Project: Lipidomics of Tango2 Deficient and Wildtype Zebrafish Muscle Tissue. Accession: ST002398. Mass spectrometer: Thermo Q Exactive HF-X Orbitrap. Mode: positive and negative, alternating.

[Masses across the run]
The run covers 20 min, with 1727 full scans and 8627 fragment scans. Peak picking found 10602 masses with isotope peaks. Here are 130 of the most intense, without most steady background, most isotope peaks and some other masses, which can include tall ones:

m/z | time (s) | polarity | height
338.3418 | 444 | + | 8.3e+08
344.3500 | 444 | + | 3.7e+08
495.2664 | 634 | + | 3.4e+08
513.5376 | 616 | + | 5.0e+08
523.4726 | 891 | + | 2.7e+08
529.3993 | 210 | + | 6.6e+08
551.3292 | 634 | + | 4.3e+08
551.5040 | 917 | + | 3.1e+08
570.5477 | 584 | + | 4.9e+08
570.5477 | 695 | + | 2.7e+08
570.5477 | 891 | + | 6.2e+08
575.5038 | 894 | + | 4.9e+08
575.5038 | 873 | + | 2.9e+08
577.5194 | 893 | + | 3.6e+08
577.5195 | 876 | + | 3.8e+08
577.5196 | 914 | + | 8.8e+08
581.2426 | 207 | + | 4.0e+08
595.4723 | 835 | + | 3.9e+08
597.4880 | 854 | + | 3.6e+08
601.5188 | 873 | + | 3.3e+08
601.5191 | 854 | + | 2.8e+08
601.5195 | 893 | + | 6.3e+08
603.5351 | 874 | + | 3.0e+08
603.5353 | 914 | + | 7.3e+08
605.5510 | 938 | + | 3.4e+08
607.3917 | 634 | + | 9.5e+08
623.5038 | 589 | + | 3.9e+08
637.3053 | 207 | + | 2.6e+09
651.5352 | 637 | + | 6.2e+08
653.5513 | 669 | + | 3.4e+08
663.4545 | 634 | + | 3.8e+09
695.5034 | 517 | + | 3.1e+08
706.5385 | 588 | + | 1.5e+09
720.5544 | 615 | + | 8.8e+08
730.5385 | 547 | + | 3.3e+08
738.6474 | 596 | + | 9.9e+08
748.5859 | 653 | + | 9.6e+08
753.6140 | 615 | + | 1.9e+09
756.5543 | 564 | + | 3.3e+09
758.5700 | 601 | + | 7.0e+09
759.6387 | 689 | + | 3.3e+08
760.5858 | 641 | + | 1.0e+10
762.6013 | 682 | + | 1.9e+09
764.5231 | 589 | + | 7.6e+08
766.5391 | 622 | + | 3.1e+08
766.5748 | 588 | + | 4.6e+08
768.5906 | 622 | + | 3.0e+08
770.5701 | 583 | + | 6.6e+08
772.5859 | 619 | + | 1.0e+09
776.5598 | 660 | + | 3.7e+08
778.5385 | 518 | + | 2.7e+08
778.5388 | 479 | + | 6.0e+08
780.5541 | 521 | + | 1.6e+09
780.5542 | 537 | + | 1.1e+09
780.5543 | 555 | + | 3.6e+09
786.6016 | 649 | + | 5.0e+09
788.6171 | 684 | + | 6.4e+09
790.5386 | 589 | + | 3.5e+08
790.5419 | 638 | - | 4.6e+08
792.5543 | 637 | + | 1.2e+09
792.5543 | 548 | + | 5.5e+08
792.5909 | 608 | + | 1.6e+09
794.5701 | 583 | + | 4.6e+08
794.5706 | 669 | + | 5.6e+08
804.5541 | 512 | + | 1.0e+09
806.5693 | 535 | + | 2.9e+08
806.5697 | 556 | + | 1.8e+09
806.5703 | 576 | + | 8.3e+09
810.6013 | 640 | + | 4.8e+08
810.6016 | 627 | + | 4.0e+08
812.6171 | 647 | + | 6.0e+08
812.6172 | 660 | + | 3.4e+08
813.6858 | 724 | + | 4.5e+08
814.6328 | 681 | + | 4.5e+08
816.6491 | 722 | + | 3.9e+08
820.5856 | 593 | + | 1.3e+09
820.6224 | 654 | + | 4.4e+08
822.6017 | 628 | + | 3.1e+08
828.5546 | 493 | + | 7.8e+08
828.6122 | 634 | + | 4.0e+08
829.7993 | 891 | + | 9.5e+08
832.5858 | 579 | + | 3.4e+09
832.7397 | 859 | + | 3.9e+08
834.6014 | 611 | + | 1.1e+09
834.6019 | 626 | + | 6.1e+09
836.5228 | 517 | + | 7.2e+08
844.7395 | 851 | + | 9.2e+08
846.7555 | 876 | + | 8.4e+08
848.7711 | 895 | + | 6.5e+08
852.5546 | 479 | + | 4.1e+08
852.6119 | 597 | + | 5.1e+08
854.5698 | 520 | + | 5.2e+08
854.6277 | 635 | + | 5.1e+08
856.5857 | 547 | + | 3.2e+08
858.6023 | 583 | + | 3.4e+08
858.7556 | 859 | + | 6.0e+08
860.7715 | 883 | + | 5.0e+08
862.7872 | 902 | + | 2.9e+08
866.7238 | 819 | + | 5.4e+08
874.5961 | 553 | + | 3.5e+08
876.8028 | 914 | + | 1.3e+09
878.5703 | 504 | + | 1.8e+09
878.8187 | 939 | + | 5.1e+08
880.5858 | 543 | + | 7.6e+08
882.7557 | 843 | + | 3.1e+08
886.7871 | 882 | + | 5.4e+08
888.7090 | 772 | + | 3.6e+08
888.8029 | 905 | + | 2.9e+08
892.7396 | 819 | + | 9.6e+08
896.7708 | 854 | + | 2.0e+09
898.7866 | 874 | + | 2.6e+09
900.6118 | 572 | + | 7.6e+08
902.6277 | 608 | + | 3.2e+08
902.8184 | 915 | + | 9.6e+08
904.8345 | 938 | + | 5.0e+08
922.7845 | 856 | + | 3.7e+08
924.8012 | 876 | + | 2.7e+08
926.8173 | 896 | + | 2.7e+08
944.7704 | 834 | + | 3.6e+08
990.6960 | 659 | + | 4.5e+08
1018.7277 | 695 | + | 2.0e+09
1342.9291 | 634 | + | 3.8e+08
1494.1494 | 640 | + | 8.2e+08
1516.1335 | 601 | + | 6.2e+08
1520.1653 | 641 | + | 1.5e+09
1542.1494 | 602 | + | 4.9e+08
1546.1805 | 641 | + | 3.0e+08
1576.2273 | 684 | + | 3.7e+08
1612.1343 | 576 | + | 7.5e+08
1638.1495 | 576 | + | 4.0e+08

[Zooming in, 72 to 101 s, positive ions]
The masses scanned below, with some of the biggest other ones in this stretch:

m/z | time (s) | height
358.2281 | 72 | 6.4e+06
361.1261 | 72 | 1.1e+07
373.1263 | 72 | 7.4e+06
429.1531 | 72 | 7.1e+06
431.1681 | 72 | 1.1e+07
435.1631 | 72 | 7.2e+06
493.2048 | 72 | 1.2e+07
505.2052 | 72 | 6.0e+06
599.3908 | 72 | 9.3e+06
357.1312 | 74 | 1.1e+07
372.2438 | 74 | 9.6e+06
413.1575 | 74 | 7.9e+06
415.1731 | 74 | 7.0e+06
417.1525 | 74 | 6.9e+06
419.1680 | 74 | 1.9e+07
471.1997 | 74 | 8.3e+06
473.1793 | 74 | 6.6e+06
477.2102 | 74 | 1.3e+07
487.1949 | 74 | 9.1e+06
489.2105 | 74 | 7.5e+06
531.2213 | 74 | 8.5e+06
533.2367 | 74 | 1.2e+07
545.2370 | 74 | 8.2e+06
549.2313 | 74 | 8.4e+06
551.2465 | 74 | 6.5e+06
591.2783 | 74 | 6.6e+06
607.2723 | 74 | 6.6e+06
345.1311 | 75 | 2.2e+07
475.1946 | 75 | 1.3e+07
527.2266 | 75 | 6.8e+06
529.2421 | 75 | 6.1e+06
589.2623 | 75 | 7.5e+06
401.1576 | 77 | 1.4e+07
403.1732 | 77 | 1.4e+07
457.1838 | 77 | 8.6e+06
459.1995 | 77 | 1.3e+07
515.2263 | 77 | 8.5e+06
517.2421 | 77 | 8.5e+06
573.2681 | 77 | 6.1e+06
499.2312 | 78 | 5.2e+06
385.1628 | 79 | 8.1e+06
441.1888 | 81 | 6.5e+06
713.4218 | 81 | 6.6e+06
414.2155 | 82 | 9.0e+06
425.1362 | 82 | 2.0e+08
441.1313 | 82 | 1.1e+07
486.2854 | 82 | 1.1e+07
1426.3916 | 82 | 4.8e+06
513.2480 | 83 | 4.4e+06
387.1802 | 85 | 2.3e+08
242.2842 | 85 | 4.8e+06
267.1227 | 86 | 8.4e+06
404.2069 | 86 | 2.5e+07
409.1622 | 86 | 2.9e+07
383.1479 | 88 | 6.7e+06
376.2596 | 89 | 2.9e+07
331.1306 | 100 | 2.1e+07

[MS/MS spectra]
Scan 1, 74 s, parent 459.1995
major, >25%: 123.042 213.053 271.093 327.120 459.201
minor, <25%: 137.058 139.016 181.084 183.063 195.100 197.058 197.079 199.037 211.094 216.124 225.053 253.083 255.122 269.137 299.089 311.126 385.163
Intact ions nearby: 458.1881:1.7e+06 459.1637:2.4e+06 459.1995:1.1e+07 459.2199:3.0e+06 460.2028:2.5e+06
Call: No confident formula. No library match.

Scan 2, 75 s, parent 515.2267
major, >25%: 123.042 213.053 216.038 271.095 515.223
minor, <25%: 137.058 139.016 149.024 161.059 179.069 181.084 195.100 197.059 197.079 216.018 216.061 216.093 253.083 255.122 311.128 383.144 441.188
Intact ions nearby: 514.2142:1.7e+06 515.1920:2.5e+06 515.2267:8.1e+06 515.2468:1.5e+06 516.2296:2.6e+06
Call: No confident formula. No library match.

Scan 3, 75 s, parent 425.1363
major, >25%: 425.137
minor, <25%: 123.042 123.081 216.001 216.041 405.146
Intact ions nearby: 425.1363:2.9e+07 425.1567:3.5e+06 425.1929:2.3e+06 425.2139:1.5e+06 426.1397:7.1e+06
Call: Likely formula C22H26O6 ([M+K]+, ion C22H26KO6+). This ion alone may not settle the call. Estimated probability 0.80.
Peak assignments: 123.081 C8H11O+; 425.137 C22H26KO6+ precursor

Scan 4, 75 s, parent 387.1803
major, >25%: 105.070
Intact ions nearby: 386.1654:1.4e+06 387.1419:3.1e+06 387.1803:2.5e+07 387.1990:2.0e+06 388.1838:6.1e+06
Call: Appears at about the same time as scan 3, and the two masses fit one molecule, C22H26O6, as [M+K]+ there and [M+H]+ here. That would make the ion C22H27O6+.
Peak assignments: 105.070 C8H9+
Candidates for C22H26O6 [M+H]+, with the chance of each: 0.39 Cc1ccc(C2OC3COC(c4ccc(C)cc4)OC3C(C(O)CO)O2)cc1; 0.61 not listed

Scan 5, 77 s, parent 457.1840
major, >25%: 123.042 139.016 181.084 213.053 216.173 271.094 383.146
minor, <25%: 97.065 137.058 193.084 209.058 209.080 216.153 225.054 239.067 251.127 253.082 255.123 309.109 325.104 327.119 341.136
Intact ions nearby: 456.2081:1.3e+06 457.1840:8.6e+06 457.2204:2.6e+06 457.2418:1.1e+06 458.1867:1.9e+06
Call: Best ion formula, uncertain: C23H30NaO8+. Estimated probability 0.53.
Peak assignments: 97.065 C6H9O+; 123.042 C5H8NaO2+; 137.058 C6H10NaO2+; 181.084 C8H14NaO3+; 193.084 C9H14NaO3+; 209.058 C12H10NaO2+; 209.080 C9H14NaO4+; 213.053 C11H10NaO3+; 216.153 C15H20O+•; 225.054 C12H10NaO3+; 251.127 C12H20NaO4+; 271.094 C14H16NaO4+; 309.109 C17H18NaO4+; 325.104 C17H18NaO5+; 341.136 C18H22NaO5+

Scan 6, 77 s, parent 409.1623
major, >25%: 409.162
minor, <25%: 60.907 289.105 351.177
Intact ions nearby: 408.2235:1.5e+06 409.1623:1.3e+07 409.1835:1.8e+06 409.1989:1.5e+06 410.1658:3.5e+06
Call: Best ion formula, uncertain: C22H26NaO6+.

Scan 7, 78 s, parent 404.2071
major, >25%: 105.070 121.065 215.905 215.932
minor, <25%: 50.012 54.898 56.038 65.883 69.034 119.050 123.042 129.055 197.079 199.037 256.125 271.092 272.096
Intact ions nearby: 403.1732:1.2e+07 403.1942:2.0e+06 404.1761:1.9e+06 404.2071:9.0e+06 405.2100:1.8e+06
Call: Elutes with scan 6, and together they fit one molecule, C22H26O6, as [M+Na]+ there and [M+NH4]+ here. So this ion is probably C22H30NO6+.
Peak assignments: 69.034 C4H5O+; 105.070 C8H9+; 119.050 C8H7O+; 121.065 C8H9O+; 129.055 C6H9O3+

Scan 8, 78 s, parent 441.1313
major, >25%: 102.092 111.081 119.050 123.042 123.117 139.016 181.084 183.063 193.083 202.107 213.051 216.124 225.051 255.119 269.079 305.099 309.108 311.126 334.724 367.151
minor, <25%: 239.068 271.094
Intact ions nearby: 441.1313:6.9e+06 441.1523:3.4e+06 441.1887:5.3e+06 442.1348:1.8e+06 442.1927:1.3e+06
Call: By mass alone: 123.117 C9H15+. No confident formula. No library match. The spectrum may be mixed.

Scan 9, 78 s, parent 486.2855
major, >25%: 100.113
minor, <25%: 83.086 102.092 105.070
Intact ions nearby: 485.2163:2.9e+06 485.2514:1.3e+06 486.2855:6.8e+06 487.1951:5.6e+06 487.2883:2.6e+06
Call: Tentative formulas, best first: C28H40NO6+, score 0.90. Under C28H40NO6+: fragment formulas: 105.070 C8H9+, 83.086 C6H11+. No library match.

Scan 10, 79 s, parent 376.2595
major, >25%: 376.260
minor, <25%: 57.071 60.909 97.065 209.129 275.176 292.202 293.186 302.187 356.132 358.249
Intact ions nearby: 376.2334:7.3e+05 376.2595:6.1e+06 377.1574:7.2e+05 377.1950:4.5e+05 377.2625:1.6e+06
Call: Likely CC(C)(C)C(=O)Nc1cc(NC(=O)C(C)(C)C)cc(NC(=O)C(C)(C)C)c1 (C21H33N3O3, [M+H]+). Estimated probability 0.76. Likely class: Benzene and substituted derivatives.
Peak assignments: 57.071 C4H9+ (piece *C(C)(C)C); 97.065 C6H9O+; 209.129 C11H17N2O2+; 275.176 C16H23N2O2+ (piece *c1cc(NC(=O)C(C)(C)C)cc(NC(=O)C(C)(C)C)c1); 292.202 C16H26N3O2+ (piece *Nc1cc(NC(=O)C(C)(C)C)cc(NC(=O)C(C)(C)C)c1); 293.186 C16H25N2O3+ loss of C5H9N; 302.187 C17H24N3O2+ loss of C4H10O; 358.249 C21H32N3O2+ loss of H2O; 376.260 C21H34N3O3+ precursor
Candidates for C21H33N3O3 [M+H]+, with the chance of each: 0.76 CC(C)(C)C(=O)Nc1cc(NC(=O)C(C)(C)C)cc(NC(=O)C(C)(C)C)c1; 0.24 not listed

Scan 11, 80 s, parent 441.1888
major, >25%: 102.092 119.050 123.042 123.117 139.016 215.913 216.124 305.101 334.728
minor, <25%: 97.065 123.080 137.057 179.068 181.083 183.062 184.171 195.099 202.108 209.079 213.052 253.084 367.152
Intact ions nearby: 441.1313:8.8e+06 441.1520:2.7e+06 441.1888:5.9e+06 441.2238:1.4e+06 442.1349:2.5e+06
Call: Best ion formula, uncertain: C23H30NaO7+. This ion alone may not settle the call. Estimated probability 0.69. The spectrum may be mixed.
Peak assignments: 97.065 C6H9O+; 119.050 C8H7O+; 123.042 C5H8NaO2+; 123.080 C8H11O+; 123.117 C9H15+; 137.057 C6H10NaO2+; 179.068 C8H12NaO3+; 181.083 C8H14NaO3+; 195.099 C9H16NaO3+; 209.079 C9H14NaO4+; 213.052 C11H10NaO3+; 253.084 C14H14NaO3+; 305.101 C14H18NaO6+; 367.152 C20H24NaO5+ loss of C3H6O2

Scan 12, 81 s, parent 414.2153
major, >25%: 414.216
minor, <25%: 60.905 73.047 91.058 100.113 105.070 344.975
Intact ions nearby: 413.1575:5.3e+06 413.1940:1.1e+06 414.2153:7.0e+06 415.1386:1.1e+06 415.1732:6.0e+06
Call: Best ion formula, uncertain: C21H33KN3O3+. This ion alone may not settle the call.

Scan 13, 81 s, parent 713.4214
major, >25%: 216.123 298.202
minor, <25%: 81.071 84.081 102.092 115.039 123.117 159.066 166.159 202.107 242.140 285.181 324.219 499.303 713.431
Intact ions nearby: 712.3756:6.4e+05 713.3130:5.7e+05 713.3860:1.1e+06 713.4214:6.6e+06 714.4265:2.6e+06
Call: Best ion formula, uncertain: C36H61N2O12+. Estimated probability 0.67.
Peak assignments: 81.071 C6H9+; 84.081 C5H10N+; 123.117 C9H15+; 159.066 C7H11O4+; 166.159 C11H20N+; 216.123 C10H18NO4+; 242.140 C12H20NO4+; 298.202 C16H28NO4+; 499.303 C25H43N2O8+; 713.431 C36H61N2O12+ precursor

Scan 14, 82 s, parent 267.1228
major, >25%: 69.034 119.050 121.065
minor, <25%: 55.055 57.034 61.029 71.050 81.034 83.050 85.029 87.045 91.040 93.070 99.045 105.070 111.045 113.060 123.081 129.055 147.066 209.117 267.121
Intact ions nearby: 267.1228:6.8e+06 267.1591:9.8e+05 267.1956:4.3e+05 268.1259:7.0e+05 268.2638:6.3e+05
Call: The ion is C14H19O5+. Estimated probability 1.00.
Peak assignments: 55.055 C4H7+; 57.034 C3H5O+; 61.029 C2H5O2+; 69.034 C4H5O+; 71.050 C4H7O+; 81.034 C5H5O+; 83.050 C5H7O+; 85.029 C4H5O2+; 87.045 C4H7O2+; 91.040 C3H7O3+; 93.070 C7H9+; 99.045 C5H7O2+; 105.070 C8H9+; 111.045 C6H7O2+; 113.060 C6H9O2+; 119.050 C8H7O+; 121.065 C8H9O+; 123.081 C8H11O+; 129.055 C6H9O3+; 147.066 C6H11O4+; 267.121 C14H19O5+ precursor
Candidates for C14H20O6 [M+H-H2O]+, with the chance of each: 0.06 Cc1ccc(C2OC(CO)C(O)C(C(O)CO)O2)cc1; 0.06 Cc1ccc(C2OCC(O)C(C(O)C(O)CO)O2)cc1; 0.88 not listed

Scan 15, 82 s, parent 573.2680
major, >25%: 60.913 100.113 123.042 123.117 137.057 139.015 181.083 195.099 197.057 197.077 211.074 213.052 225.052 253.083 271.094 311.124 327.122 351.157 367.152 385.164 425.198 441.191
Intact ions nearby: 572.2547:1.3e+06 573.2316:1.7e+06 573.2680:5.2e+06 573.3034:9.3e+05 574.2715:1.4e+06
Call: Best ion formula, uncertain: C29H42NaO10+. A better scan would help confirm this. Estimated probability 0.83.
Peak assignments: 123.042 C5H8NaO2+; 123.117 C9H15+; 137.057 C6H10NaO2+; 211.074 C12H12NaO2+; 213.052 C11H10NaO3+; 225.052 C12H10NaO3+; 271.094 C14H16NaO4+; 351.157 C20H24NaO4+; 367.152 C20H24NaO5+; 385.164 C20H26NaO6+; 441.191 C23H30NaO7+

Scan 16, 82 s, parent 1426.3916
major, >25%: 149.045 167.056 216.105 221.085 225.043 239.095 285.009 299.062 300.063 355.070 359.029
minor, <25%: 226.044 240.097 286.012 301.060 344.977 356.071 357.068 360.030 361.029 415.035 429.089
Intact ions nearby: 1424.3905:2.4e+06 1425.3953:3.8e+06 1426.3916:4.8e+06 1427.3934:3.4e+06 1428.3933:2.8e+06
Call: Reads as siloxane background ion. Estimated probability 0.95.

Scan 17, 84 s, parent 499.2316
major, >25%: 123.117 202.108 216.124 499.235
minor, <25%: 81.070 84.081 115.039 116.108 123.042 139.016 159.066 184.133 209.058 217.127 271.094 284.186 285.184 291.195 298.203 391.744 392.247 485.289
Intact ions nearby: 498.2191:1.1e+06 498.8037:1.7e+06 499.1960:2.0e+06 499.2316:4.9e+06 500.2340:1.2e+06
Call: By mass alone: 123.117 C9H15+, 116.108 C6H14NO+, 115.039 C5H7O3+, 84.081 C5H10N+, 81.070 C6H9+. No confident formula. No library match. The spectrum may be mixed.

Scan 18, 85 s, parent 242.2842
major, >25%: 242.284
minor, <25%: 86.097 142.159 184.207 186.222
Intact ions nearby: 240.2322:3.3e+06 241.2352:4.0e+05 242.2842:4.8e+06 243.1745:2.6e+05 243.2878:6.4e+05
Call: [M]+ of C16H36N; best candidate, uncertain: Tetrabutylammonium, CCCC[N+](CCCC)(CCCC)CCCC. Estimated probability 0.63. Likely class: Organonitrogen compounds.
Peak assignments: 86.097 C5H12N+; 142.159 C9H20N+; 184.207 C12H26N+ loss of C4H10; 186.222 C12H28N+ loss of C4H8; 242.284 C16H36N+ precursor
Candidates for C16H36N [M]+, with the chance of each: 0.63 Tetrabutylammonium, CCCC[N+](CCCC)(CCCC)CCCC; 0.37 not listed

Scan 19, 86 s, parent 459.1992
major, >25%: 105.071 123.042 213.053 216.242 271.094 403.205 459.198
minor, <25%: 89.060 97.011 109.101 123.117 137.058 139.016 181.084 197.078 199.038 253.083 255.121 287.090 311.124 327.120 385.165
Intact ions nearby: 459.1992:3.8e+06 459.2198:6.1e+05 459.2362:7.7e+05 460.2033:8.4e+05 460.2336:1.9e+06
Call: Best ion formula, uncertain: C23H32NaO8+. A better scan would help confirm this. Estimated probability 0.71.
Peak assignments: 89.060 C4H9O2+; 105.071 C8H9+; 109.101 C8H13+; 123.042 C5H8NaO2+; 123.117 C9H15+; 137.058 C6H10NaO2+; 181.084 C8H14NaO3+; 199.038 C10H8NaO3+; 213.053 C11H10NaO3+; 255.121 C11H20NaO5+; 287.090 C14H16NaO5+; 327.120 C17H20NaO5+; 459.198 C23H32NaO8+ precursor

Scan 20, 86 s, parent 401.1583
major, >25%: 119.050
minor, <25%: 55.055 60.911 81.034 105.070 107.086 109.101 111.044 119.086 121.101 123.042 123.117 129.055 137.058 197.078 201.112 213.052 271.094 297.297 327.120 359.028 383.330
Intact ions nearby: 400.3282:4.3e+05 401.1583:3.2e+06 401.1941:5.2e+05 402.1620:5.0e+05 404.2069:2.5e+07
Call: Best ion formula, uncertain: C20H26NaO7+. A better scan would help confirm this. Estimated probability 0.82.
Peak assignments: 81.034 C5H5O+; 105.070 C8H9+; 111.044 C6H7O2+; 119.050 C8H7O+; 119.086 C9H11+; 123.042 C5H8NaO2+; 129.055 C6H9O3+; 271.094 C14H16NaO4+

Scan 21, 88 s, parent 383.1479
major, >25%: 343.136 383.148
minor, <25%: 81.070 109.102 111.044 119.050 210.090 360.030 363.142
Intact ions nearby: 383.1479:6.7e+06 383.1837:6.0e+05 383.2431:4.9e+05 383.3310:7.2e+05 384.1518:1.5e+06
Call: Best ion formula, uncertain: C20H24NaO6+. This ion alone may not settle the call.

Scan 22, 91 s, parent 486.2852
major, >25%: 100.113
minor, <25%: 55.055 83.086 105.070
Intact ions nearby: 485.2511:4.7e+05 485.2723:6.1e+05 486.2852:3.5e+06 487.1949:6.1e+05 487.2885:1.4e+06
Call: Tentative formulas, best first: C28H40NO6+, score 0.79. Under C28H40NO6+: assigned ions: 105.070 C8H9+, 83.086 C6H11+. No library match.

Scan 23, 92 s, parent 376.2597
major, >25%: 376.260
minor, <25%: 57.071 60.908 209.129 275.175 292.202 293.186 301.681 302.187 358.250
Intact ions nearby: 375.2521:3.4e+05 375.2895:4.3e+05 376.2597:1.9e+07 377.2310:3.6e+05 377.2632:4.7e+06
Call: Likely CC(C)(C)C(=O)Nc1cc(NC(=O)C(C)(C)C)cc(NC(=O)C(C)(C)C)c1 (C21H33N3O3, [M+H]+). Estimated probability 0.76. Likely class: Benzene and substituted derivatives.
Peak assignments: 57.071 C4H9+ (piece *C(C)(C)C); 209.129 C11H17N2O2+; 275.175 C16H23N2O2+ (piece *c1cc(NC(=O)C(C)(C)C)cc(NC(=O)C(C)(C)C)c1); 292.202 C16H26N3O2+ (piece *Nc1cc(NC(=O)C(C)(C)C)cc(NC(=O)C(C)(C)C)c1); 293.186 C16H25N2O3+ loss of C5H9N; 302.187 C17H24N3O2+ loss of C4H10O; 358.250 C21H32N3O2+ loss of H2O; 376.260 C21H34N3O3+ precursor
Candidates for C21H33N3O3 [M+H]+, with the chance of each: 0.76 CC(C)(C)C(=O)Nc1cc(NC(=O)C(C)(C)C)cc(NC(=O)C(C)(C)C)c1; 0.24 not listed

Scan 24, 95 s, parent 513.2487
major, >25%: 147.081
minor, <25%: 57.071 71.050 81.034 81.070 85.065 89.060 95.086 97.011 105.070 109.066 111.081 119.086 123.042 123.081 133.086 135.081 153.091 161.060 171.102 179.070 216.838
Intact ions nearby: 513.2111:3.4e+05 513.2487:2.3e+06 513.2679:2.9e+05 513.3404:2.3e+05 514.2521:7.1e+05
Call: Tentative formulas, best first: C29H37O8+, score 0.76. If right, neutral C29H36O8, [M+H]+. Under C29H37O8+: fragments: 161.060 C10H9O2+, 153.091 C9H13O2+, 147.081 C10H11O+, 123.081 C8H11O+, 111.081 C7H11O+, 81.034 C5H5O+, 57.071 C4H9+. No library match.

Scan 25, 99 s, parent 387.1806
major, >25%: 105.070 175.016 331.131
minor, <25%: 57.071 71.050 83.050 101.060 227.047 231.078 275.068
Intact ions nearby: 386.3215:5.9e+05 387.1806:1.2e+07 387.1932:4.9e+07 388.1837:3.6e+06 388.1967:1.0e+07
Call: This mass peaks at the same time as that of scan 3, and the two masses fit one molecule, C22H26O6, as [M+K]+ there and [M+H]+ here. The ion is then C22H27O6+.

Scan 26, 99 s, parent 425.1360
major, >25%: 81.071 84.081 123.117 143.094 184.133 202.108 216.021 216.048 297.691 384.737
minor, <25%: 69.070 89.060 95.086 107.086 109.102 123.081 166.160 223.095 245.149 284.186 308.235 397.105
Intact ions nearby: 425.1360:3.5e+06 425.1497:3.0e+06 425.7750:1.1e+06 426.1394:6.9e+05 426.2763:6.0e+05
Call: This mass peaks at the same time as that of scan 6, and together they fit one molecule, C22H26O6, as [M+Na]+ there and [M+K]+ here. Going by this scan only: By mass alone: 166.160 C11H20N+, 123.117 C9H15+, 109.102 C8H13+, 107.086 C8H11+, 95.086 C7H11+, 89.060 C4H9O2+, 84.081 C5H10N+, 81.071 C6H9+, 69.070 C5H9+. Possible markers: 89.060 (polyethylene glycol unit), 84.081 (lysine or pipecolate immonium). No confident formula. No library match. The spectrum may be mixed.

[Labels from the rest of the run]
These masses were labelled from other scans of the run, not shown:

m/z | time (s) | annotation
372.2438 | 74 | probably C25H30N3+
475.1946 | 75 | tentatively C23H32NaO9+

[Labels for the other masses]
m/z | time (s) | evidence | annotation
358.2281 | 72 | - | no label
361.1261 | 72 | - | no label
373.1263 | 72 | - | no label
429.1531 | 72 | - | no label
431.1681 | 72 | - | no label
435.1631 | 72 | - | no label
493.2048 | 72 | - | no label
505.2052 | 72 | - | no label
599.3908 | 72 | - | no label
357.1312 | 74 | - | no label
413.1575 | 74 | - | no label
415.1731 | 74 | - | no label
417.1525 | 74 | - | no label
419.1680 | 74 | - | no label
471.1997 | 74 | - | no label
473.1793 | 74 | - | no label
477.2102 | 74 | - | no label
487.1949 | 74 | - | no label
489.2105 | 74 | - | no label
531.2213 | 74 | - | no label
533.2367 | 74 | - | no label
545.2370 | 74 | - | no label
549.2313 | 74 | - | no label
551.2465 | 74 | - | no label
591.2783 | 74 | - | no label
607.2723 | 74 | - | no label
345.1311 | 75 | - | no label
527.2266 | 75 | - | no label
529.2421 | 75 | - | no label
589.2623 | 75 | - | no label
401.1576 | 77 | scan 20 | tentatively C20H26NaO7+
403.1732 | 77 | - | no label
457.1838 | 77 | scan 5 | tentatively C23H30NaO8+
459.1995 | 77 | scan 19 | tentatively C23H32NaO8+
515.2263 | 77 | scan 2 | no label
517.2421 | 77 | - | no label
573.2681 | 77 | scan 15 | tentatively C29H42NaO10+
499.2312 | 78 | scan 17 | no label
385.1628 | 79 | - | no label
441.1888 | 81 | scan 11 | tentatively C23H30NaO7+ (the spectrum may be mixed)
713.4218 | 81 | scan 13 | tentatively C36H61N2O12+
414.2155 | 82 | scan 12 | tentatively C21H33KN3O3+
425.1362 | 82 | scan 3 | probably C22H26O6 [M+K]+
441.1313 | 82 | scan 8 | no label
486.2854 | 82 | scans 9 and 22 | no label
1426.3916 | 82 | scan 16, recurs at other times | probably a siloxane background ion (perhaps background, or a peak's tail)
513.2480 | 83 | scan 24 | no label
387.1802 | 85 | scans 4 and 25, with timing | probably [M+H]+ of the molecule that gives 425.1362 (C22H26O6)
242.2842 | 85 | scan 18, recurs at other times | tentatively Tetrabutylammonium, C16H36N [M]+, usually a lab contaminant (perhaps background, or a peak's tail)
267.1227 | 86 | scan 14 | C14H19O5+
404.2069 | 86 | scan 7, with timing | probably [M+NH4]+ of the molecule that gives 409.1622 (tentatively C22H26O6)
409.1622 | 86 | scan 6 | tentatively C22H26NaO6+, which with 404.2069 fits [M+Na]+ of C22H26O6
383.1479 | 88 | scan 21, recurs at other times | tentatively C20H24NaO6+ (perhaps background, or a peak's tail)
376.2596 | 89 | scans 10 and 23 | likely CC(C)(C)C(=O)Nc1cc(NC(=O)C(C)(C)C)cc(NC(=O)C(C)(C)C)c1, C21H33N3O3 [M+H]+, usually a lab contaminant
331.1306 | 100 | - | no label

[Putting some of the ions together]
- At 82 s, 2 masses probably come from one molecule, C22H26O6: 425.1362 [M+K]+ and 387.1802 [M+H]+.
- At 86 s, 2 masses probably come from one molecule, C22H26O6: 409.1622 [M+Na]+ and 404.2069 [M+NH4]+.